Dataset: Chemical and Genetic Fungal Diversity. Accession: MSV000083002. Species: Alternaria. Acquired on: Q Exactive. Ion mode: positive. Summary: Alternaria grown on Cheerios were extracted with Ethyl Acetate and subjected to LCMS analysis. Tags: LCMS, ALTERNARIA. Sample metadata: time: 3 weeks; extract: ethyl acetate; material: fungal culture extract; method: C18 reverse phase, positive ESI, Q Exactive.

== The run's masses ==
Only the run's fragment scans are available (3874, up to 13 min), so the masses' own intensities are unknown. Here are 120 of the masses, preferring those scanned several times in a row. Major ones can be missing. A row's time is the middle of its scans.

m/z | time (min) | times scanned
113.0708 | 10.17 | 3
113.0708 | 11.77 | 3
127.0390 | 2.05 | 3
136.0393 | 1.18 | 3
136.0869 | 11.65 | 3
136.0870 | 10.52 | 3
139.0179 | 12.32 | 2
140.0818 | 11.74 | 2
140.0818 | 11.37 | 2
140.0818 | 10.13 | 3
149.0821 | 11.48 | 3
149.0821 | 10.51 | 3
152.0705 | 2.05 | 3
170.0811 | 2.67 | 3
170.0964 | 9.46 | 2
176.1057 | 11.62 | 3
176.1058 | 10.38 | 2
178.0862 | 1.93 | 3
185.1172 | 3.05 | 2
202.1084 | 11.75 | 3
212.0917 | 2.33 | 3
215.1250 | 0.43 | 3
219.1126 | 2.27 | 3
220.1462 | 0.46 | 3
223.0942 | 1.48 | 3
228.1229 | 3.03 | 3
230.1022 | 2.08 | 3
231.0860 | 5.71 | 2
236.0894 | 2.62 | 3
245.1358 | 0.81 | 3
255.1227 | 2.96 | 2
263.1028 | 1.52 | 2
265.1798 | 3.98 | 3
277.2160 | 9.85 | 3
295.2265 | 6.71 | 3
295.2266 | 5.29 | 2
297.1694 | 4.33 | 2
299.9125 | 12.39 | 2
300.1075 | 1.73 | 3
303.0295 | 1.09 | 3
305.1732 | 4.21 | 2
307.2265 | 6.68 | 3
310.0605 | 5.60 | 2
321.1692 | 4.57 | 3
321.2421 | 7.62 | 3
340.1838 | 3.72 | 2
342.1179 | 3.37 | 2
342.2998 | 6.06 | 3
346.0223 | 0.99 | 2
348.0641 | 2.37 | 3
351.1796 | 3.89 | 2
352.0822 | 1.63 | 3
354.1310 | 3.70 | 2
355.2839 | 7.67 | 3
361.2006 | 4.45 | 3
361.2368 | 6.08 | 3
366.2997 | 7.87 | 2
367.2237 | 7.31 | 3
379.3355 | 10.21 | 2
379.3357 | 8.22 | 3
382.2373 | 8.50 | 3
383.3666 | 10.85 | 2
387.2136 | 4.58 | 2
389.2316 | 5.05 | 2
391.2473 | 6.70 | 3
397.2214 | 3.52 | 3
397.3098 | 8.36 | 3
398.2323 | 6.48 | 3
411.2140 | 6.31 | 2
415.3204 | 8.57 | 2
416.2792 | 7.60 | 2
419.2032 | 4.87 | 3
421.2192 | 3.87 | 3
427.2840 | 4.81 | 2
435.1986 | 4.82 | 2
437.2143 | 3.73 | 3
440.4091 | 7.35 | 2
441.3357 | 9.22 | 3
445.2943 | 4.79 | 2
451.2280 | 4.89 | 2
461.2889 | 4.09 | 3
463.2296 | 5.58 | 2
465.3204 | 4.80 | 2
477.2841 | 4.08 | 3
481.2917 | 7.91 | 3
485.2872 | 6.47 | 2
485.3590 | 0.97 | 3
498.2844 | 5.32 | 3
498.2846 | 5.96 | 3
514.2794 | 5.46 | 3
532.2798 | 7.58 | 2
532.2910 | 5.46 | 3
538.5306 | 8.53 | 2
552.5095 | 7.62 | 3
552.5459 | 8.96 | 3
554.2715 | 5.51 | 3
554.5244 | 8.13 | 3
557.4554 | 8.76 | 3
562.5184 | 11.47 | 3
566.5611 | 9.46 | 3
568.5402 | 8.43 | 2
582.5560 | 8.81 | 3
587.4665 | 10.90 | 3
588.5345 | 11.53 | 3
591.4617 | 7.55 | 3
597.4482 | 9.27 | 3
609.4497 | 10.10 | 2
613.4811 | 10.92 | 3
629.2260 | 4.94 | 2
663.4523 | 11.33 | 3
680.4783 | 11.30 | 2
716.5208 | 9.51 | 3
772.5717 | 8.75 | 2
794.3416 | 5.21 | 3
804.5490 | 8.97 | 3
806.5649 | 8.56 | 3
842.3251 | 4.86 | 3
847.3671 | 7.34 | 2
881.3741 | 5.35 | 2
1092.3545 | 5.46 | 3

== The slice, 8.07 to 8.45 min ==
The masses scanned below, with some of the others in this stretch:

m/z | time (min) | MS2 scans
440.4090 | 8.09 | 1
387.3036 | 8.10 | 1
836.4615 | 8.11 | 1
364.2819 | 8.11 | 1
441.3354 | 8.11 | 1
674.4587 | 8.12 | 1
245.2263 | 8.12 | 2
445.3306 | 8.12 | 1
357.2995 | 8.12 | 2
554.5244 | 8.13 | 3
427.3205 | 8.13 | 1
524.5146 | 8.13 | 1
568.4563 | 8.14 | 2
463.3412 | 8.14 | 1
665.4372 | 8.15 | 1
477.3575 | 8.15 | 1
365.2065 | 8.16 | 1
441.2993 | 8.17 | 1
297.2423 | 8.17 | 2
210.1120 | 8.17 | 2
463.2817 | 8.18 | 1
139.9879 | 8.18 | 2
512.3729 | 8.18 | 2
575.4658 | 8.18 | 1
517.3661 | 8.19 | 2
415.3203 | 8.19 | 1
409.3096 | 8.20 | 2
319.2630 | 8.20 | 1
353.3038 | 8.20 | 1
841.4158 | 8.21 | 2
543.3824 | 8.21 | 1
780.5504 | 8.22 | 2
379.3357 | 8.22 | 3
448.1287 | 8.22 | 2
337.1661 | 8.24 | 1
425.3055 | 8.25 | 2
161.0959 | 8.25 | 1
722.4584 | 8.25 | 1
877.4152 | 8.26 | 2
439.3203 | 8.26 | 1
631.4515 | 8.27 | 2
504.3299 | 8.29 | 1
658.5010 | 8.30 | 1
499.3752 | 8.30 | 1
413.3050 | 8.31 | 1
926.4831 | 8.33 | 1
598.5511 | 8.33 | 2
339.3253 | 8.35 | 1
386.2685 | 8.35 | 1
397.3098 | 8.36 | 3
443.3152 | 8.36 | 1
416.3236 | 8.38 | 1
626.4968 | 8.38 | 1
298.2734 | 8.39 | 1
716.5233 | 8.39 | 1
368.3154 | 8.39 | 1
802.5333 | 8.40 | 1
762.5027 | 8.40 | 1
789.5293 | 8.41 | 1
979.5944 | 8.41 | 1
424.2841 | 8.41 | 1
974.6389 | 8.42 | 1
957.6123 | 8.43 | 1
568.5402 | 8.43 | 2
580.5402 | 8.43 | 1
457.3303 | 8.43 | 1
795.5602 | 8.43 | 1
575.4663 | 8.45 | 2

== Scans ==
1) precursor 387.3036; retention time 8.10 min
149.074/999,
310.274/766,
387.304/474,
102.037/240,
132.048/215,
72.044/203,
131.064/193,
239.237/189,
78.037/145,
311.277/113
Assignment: C21H43N2O2S+; most likely C21H42N2O2S as [M+H]+. No structure assigned. Estimated probability 0.81.
Assigned peaks:
72.044 C3H6NO+
78.037 C2H8NS+
102.037 C4H8NS+
131.064 C5H11N2S+
132.048 C5H10NOS+
149.074 C5H13N2OS+
239.237 C16H31O+
310.274 C19H36NO2+ (C2H7NS lost)
387.304 C21H43N2O2S+ (precursor)
Ranked candidates for C21H42N2O2S [M+H]+:
CCCCCCCCCCCCCCCC(=O)NCCC(=O)NCCS (in silico) (0.14)
none of these (0.86)

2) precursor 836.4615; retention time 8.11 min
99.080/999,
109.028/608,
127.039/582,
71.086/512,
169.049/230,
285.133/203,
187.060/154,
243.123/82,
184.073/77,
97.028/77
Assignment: By mass alone: 169.049 C8H9O4+, 127.039 C6H7O3+, 109.028 C6H5O2+, 99.080 C6H11O+, 97.028 C5H5O2+, 71.086 C5H11+. No formula scored well. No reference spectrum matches.

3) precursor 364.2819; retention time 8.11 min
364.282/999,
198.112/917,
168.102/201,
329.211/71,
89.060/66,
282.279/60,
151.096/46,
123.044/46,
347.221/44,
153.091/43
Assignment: C20H39NNaO3+; most likely C20H39NO3 as [M+Na]+. No structure assigned.

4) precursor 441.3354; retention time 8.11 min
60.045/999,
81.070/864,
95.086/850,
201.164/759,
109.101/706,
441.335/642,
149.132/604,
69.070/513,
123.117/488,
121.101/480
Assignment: Composition C29H45O3+; not identified further. Estimated probability 0.99. Class: Prenol lipids.
Assigned peaks:
69.070 C5H9+
81.070 C6H9+
95.086 C7H11+
109.101 C8H13+
123.117 C9H15+
149.132 C11H17+
201.164 C15H21+
441.335 C29H45O3+ (precursor)

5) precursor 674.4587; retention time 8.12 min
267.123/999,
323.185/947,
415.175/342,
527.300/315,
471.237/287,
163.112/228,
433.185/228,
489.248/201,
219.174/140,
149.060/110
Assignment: [M+NH4]+ of C39H60O8, probably CC(C)(C)c1cc(CCC(=O)OCC(CO)(CO)COC(=O)CCc2cc(C(C)(C)C)c(O)c(C(C)(C)C)c2)cc(C(C)(C)C)c1O. Estimated probability 0.77. Class: Benzene and substituted derivatives.
Assigned peaks:
149.060 C9H9O2+
163.112 C11H15O+
219.174 C15H23O+ (*Cc1cc(C(C)(C)C)c(O)c(C(C)(C)C)c1)
267.123 C14H19O5+
323.185 C18H27O5+
433.185 C23H29O8+
489.248 C27H37O8+
Ranked candidates for C39H60O8 [M+NH4]+:
CC(C)(C)c1cc(CCC(=O)OCC(CO)(CO)COC(=O)CCc2cc(C(C)(C)C)c(O)c(C(C)(C)C)c2)cc(C(C)(C)C)c1O (0.77)
none of these (0.23)

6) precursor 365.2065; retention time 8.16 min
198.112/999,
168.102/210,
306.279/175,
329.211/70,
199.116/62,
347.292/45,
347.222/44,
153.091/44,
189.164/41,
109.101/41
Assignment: Tentative formulas, best first: C19H29N2O5+ 0.15. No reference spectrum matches.

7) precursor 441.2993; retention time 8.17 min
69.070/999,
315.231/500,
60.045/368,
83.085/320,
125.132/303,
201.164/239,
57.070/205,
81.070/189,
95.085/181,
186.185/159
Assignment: C28H41O4+; most likely C28H40O4 as [M+H]+. No structure assigned. Estimated probability 0.73.
Assigned peaks:
57.070 C4H9+
69.070 C5H9+
81.070 C6H9+
83.085 C6H11+
95.085 C7H11+
125.132 C9H17+
201.164 C15H21+
315.231 C21H31O2+
Ranked candidates for C28H40O4 [M+H]+:
Jiangxienone, CC(C)C(C)C=CC(C)C1CCC2C(=CC(=O)OC3(C)CCC=CC3=O)C(=O)CCC21C (0.16)
none of these (0.84)

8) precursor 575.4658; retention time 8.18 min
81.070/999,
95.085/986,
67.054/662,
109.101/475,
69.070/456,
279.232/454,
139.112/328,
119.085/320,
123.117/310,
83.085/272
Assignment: Tentative composition C36H63O5+.
Assigned peaks:
67.054 C5H7+
69.070 C5H9+
81.070 C6H9+
83.085 C6H11+
95.085 C7H11+
109.101 C8H13+
119.085 C9H11+
123.117 C9H15+
139.112 C9H15O+
279.232 C18H31O2+

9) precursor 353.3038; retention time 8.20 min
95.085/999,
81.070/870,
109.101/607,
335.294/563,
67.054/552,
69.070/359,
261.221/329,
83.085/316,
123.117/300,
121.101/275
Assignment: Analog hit: FA 18:2;O | [M+H]+ | delta +56.0626 | +C4H8. 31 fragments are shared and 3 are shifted. So [M+H]+ of C22H40O3. Suggests C4H8 more (longer chain). The link is tentative.
Assigned peaks:
67.054 C5H7+
69.070 C5H9+
81.070 C6H9+
83.085 C6H11+
95.085 C7H11+
109.101 C8H13+
123.117 C9H15+
335.294 C22H39O2+ (H2O lost)

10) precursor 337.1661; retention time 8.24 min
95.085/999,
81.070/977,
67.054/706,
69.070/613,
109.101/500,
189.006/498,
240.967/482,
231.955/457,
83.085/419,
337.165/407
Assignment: By mass alone: 109.101 C8H13+, 95.085 C7H11+, 83.085 C6H11+, 81.070 C6H9+, 69.070 C5H9+, 67.054 C5H7+. No formula scored well. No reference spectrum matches.

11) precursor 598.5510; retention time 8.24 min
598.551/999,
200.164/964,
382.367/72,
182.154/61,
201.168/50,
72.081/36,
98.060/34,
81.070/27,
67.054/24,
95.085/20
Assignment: Tentative composition C35H72N3O4+. Estimated probability 0.50.
Assigned peaks:
182.154 C11H20NO+
200.164 C11H22NO2+
382.367 C24H48NO2+
598.551 C35H72N3O4+ (precursor)

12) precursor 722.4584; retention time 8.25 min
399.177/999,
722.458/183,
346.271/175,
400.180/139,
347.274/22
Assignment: Tentative composition C36H65N3NaO10+. Another ion of the same compound would help confirm this. Estimated probability 0.58.
Assigned peaks:
346.271 C20H37NNaO2+
399.177 C18H27N2O8+
722.458 C36H65N3NaO10+ (precursor)

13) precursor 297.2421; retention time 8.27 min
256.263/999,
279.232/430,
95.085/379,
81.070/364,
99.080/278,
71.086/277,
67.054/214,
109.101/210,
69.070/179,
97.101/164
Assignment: Composition C18H33O3+; not identified further. Estimated probability 1.00.
Assigned peaks:
67.054 C5H7+
69.070 C5H9+
71.086 C5H11+
81.070 C6H9+
95.085 C7H11+
97.101 C7H13+
99.080 C6H11O+
109.101 C8H13+
279.232 C18H31O2+ (H2O lost)

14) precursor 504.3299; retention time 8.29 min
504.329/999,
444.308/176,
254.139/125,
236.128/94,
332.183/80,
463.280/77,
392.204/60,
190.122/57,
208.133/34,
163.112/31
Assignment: Tentative composition C27H47NNaO6+. Estimated probability 0.61.
Assigned peaks:
163.112 C11H15O+
190.122 C12H16NO+
208.133 C12H18NO2+
236.128 C13H18NO3+
254.139 C13H20NO4+
332.183 C17H27NNaO4+
392.204 C19H31NNaO6+
444.308 C25H43NNaO4+ (C2H4O2 lost)
504.329 C27H47NNaO6+ (precursor)

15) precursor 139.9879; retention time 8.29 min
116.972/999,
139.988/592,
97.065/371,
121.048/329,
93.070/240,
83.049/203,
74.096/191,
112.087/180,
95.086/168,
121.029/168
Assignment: No formula scored well. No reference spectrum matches.

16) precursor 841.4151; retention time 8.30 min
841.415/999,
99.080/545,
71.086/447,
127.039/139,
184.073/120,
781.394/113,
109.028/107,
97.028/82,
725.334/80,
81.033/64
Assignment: Tentative composition C40H66NaO17+. Estimated probability 0.64.
Assigned peaks:
71.086 C5H11+
81.033 C5H5O+
97.028 C5H5O2+
99.080 C6H11O+
109.028 C6H5O2+
127.039 C6H7O3+
725.334 C34H54NaO15+
841.415 C40H66NaO17+ (precursor)

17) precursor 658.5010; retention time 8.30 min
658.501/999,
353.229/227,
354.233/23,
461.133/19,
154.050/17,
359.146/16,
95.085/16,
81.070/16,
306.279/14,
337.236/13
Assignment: By mass alone: 154.050 C7H8NO3+, 95.085 C7H11+, 81.070 C6H9+. No formula scored well. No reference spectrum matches.

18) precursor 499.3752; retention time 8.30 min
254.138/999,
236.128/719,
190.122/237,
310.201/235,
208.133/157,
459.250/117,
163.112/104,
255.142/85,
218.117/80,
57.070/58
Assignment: Tentative composition C27H51N2O6+. Estimated probability 0.61.
Assigned peaks:
57.070 C4H9+
163.112 C11H15O+
190.122 C12H16NO+
208.133 C12H18NO2+
218.117 C13H16NO2+
236.128 C13H18NO3+
254.138 C13H20NO4+
310.201 C17H28NO4+

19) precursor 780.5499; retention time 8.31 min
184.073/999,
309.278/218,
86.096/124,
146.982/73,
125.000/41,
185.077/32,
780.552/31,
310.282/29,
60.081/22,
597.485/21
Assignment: Tentative composition C42H80NNaO8P+. Estimated probability 0.53.
Assigned peaks:
86.096 C5H12N+
146.982 C2H5NaO4P+
309.278 C20H37O2+
780.552 C42H80NNaO8P+ (precursor)

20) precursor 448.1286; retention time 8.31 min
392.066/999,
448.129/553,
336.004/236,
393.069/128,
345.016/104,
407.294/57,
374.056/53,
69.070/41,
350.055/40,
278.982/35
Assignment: Likely metal adduct ion. Estimated probability 0.50.

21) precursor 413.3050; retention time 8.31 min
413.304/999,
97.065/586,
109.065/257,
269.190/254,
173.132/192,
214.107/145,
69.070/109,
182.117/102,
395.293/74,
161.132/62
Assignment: Tentative composition C27H41O3+. Estimated probability 0.57.
Assigned peaks:
69.070 C5H9+
97.065 C6H9O+
109.065 C7H9O+
161.132 C12H17+
173.132 C13H17+
269.190 C19H25O+
413.304 C27H41O3+ (precursor)
Ranked candidates for C27H40O3 [M+H]+:
spirost-4-en-3-one, CC1CCC2(OC1)OC1CC3C4CCC5=CC(=O)CCC5(C)C4CCC3(C)C1C2C (0.44)
none of these (0.56)

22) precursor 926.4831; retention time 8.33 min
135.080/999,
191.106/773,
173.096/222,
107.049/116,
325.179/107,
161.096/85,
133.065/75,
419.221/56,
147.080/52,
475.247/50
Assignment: Tentatively CC(C)(c1ccc(OCC(O)COc2ccc(C(C)(C)c3ccc(OCC4CO4)cc3)cc2)cc1)c1ccc(OCC(O)COc2ccc(C(C)(C)c3ccc(OCC4CO4)cc3)cc2)cc1 (C57H64O10, [M+NH4]+). Estimated probability 0.65.
Assigned peaks:
107.049 C7H7O+
133.065 C9H9O+
135.080 C9H11O+
147.080 C10H11O+
161.096 C11H13O+
173.096 C12H13O+
191.106 C12H15O2+
325.179 C21H25O3+
419.221 C27H31O4+
475.247 C30H35O5+
Ranked candidates for C57H64O10 [M+NH4]+:
CC(C)(c1ccc(OCC(O)COc2ccc(C(C)(C)c3ccc(OCC4CO4)cc3)cc2)cc1)c1ccc(OCC(O)COc2ccc(C(C)(C)c3ccc(OCC4CO4)cc3)cc2)cc1 (0.65)
none of these (0.35)

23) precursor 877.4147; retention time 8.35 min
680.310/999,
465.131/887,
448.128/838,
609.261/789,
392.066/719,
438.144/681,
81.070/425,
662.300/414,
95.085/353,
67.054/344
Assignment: By mass alone: 95.085 C7H11+, 81.070 C6H9+, 67.054 C5H7+. No formula scored well. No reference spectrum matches.

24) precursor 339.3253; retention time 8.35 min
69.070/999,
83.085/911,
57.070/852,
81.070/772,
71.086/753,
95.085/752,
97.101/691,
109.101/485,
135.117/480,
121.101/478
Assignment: C22H43O2+; most likely C22H44O3 as [M+H-H2O]+. No structure assigned. Estimated probability 0.83.
Assigned peaks:
57.070 C4H9+
69.070 C5H9+
71.086 C5H11+
81.070 C6H9+
83.085 C6H11+
95.085 C7H11+
97.101 C7H13+
109.101 C8H13+
135.117 C10H15+

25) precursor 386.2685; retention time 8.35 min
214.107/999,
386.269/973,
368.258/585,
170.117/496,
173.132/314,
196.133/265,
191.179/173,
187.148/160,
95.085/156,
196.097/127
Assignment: C24H36NO3+; most likely C24H35NO3 as [M+H]+. No structure assigned. Estimated probability 0.81.
Assigned peaks:
95.085 C7H11+
170.117 C9H16NO2+
173.132 C13H17+
187.148 C14H19+
191.179 C14H23+
196.097 C10H14NO3+
196.133 C11H18NO2+
368.258 C24H34NO2+ (H2O lost)
386.269 C24H36NO3+ (precursor)

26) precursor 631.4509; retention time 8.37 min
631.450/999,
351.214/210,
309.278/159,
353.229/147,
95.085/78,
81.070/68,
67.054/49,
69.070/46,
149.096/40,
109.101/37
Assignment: By mass alone: 149.096 C10H13O+, 109.101 C8H13+, 95.085 C7H11+, 81.070 C6H9+, 69.070 C5H9+, 67.054 C5H7+. No formula scored well. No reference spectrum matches.

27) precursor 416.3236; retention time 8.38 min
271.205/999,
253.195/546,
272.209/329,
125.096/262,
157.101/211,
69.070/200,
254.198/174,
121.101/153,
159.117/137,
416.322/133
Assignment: Tentatively diosgenin, CC1CCC2(OC1)OC1CC3C4CC=C5CC(O)CCC5(C)C4CCC3(C)C1C2C or a related isomer (C27H42O3, [M+H]+). What was isolated is the M+1 isotope of that ion. Estimated probability 0.69.

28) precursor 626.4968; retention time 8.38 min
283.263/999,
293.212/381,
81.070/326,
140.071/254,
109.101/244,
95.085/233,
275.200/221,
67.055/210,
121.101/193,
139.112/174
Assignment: By mass alone: 140.071 C7H10NO2+, 139.112 C9H15O+, 109.101 C8H13+, 95.085 C7H11+, 81.070 C6H9+. Tentative formulas, best first: C36H68NO7+ 0.27. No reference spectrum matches.

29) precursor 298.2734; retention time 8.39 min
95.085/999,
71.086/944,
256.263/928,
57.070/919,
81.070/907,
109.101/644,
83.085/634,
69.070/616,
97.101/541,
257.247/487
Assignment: Composition C18H36NO2+; not identified further. Estimated probability 1.00.
Assigned peaks:
57.070 C4H9+
69.070 C5H9+
71.086 C5H11+
81.070 C6H9+
83.085 C6H11+
95.085 C7H11+
97.101 C7H13+
109.101 C8H13+
256.263 C16H34NO+ (C2H2O lost)
257.247 C16H33O2+ (C2H3N lost)

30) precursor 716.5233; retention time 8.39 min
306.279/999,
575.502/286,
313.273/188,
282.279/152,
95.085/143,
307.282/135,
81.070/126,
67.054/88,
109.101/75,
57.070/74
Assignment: [M+H]+ of PE 34:2, C39H74NO8P. Estimated probability 0.95.
Assigned peaks:
57.070 C4H9+
67.054 C5H7+
81.070 C6H9+
95.085 C7H11+
109.101 C8H13+
282.279 C18H36NO+
306.279 C20H36NO+
313.273 C19H37O3+
575.502 C37H67O4+

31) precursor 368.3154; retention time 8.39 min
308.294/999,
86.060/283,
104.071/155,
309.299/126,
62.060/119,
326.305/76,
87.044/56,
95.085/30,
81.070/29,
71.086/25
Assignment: Tentatively 2-[[(Z)-octadec-9-enoyl]amino]ethyl acetate, CCCCCCCCC=CCCCCCCCC(=O)NCCOC(C)=O or a related isomer (C22H41NO3, [M+H]+). Estimated probability 0.62. Class: Fatty Acyls.
Assigned peaks:
62.060 C2H8NO+
86.060 C4H8NO+
87.044 C4H7O2+
104.071 C4H10NO2+
308.294 C20H38NO+ (C2H4O2 lost)
326.305 C20H40NO2+ (C2H2O lost)

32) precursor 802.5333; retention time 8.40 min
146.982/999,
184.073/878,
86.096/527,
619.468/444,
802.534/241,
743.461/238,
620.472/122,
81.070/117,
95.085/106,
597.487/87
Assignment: Composition C44H78NNaO8P+; not identified further. Estimated probability 0.97.
Assigned peaks:
81.070 C6H9+
86.096 C5H12N+
95.085 C7H11+
146.982 C2H5NaO4P+
743.461 C41H69NaO8P+ (C3H9N lost)
802.534 C44H78NNaO8P+ (precursor)

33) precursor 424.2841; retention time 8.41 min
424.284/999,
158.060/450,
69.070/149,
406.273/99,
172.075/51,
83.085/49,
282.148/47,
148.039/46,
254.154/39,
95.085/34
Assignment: Composition C27H38NO3+; not identified further. Estimated probability 0.98.
Assigned peaks:
69.070 C5H9+
83.085 C6H11+
95.085 C7H11+
148.039 C8H6NO2+
158.060 C10H8NO+
172.075 C11H10NO+
254.154 C17H20NO+
282.148 C18H20NO2+
406.273 C27H36NO2+ (H2O lost)
424.284 C27H38NO3+ (precursor)

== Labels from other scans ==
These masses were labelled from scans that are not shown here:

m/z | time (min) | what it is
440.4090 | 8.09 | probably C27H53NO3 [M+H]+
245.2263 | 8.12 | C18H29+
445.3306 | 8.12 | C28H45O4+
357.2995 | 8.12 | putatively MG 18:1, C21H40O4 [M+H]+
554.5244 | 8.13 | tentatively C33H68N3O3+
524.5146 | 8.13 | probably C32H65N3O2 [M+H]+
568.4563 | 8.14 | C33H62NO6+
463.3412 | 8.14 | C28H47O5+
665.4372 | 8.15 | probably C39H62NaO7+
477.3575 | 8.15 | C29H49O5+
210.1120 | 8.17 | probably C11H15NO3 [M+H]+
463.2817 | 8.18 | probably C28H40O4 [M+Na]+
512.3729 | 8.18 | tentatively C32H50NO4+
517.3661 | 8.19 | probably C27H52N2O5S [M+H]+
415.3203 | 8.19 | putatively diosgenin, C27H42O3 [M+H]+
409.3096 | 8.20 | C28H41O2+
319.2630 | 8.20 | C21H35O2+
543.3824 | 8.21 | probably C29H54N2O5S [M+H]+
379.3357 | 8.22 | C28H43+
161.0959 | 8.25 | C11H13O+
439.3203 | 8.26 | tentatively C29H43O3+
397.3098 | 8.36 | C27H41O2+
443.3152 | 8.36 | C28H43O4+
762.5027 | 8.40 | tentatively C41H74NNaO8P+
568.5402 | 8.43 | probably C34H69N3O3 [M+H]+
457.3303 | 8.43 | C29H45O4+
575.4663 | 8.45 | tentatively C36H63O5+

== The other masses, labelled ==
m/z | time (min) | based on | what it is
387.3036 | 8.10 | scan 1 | probably C21H42N2O2S [M+H]+
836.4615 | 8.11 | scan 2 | unknown
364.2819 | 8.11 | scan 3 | probably C20H39NO3 [M+Na]+
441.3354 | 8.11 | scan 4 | C29H45O3+
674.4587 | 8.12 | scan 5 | likely CC(C)(C)c1cc(CCC(=O)OCC(CO)(CO)COC(=O)CCc2cc(C(C)(C)C)c(O)c(C(C)(C)C)c2)cc(C(C)(C)C)c1O, C39H60O8 [M+NH4]+, usually a lab contaminant
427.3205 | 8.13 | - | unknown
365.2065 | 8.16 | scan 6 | unknown
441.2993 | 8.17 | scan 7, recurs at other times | probably C28H40O4 [M+H]+ (perhaps background, or a peak's tail)
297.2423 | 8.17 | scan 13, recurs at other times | C18H33O3+ (perhaps background, or a peak's tail)
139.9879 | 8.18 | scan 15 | unknown
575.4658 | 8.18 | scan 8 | tentatively C36H63O5+
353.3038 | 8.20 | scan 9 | probably C22H40O3 [M+H]+
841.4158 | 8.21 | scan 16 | tentatively C40H66NaO17+
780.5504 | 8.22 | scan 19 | tentatively C42H80NNaO8P+
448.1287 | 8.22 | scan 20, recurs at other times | probably a metal adduct ion (perhaps background, or a peak's tail)
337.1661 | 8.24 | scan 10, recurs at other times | unknown (perhaps background, or a peak's tail)
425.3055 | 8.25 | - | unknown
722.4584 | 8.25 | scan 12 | tentatively C36H65N3NaO10+
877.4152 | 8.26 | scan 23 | unknown
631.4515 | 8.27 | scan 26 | unknown
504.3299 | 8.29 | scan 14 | tentatively C27H47NNaO6+
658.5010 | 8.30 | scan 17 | unknown
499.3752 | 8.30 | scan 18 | tentatively C27H51N2O6+
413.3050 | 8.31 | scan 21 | tentatively C27H41O3+
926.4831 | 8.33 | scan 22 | tentatively CC(C)(c1ccc(OCC(O)COc2ccc(C(C)(C)c3ccc(OCC4CO4)cc3)cc2)cc1)c1ccc(OCC(O)COc2ccc(C(C)(C)c3ccc(OCC4CO4)cc3)cc2)cc1, C57H64O10 [M+NH4]+, usually a lab contaminant
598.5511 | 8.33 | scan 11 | tentatively C35H72N3O4+
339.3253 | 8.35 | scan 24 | probably C22H44O3 [M+H-H2O]+
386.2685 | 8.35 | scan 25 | probably C24H35NO3 [M+H]+
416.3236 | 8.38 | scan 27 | perhaps an isotope peak of C27H43O3+
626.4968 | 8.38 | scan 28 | unknown
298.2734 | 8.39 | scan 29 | C18H36NO2+
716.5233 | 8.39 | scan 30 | PE 34:2, C39H74NO8P [M+H]+
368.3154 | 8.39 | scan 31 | tentatively 2-[[(Z)-octadec-9-enoyl]amino]ethyl acetate or an isomer, C22H41NO3 [M+H]+, usually a lab contaminant
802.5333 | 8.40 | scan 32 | C44H78NNaO8P+
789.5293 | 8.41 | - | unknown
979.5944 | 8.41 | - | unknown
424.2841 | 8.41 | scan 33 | C27H38NO3+
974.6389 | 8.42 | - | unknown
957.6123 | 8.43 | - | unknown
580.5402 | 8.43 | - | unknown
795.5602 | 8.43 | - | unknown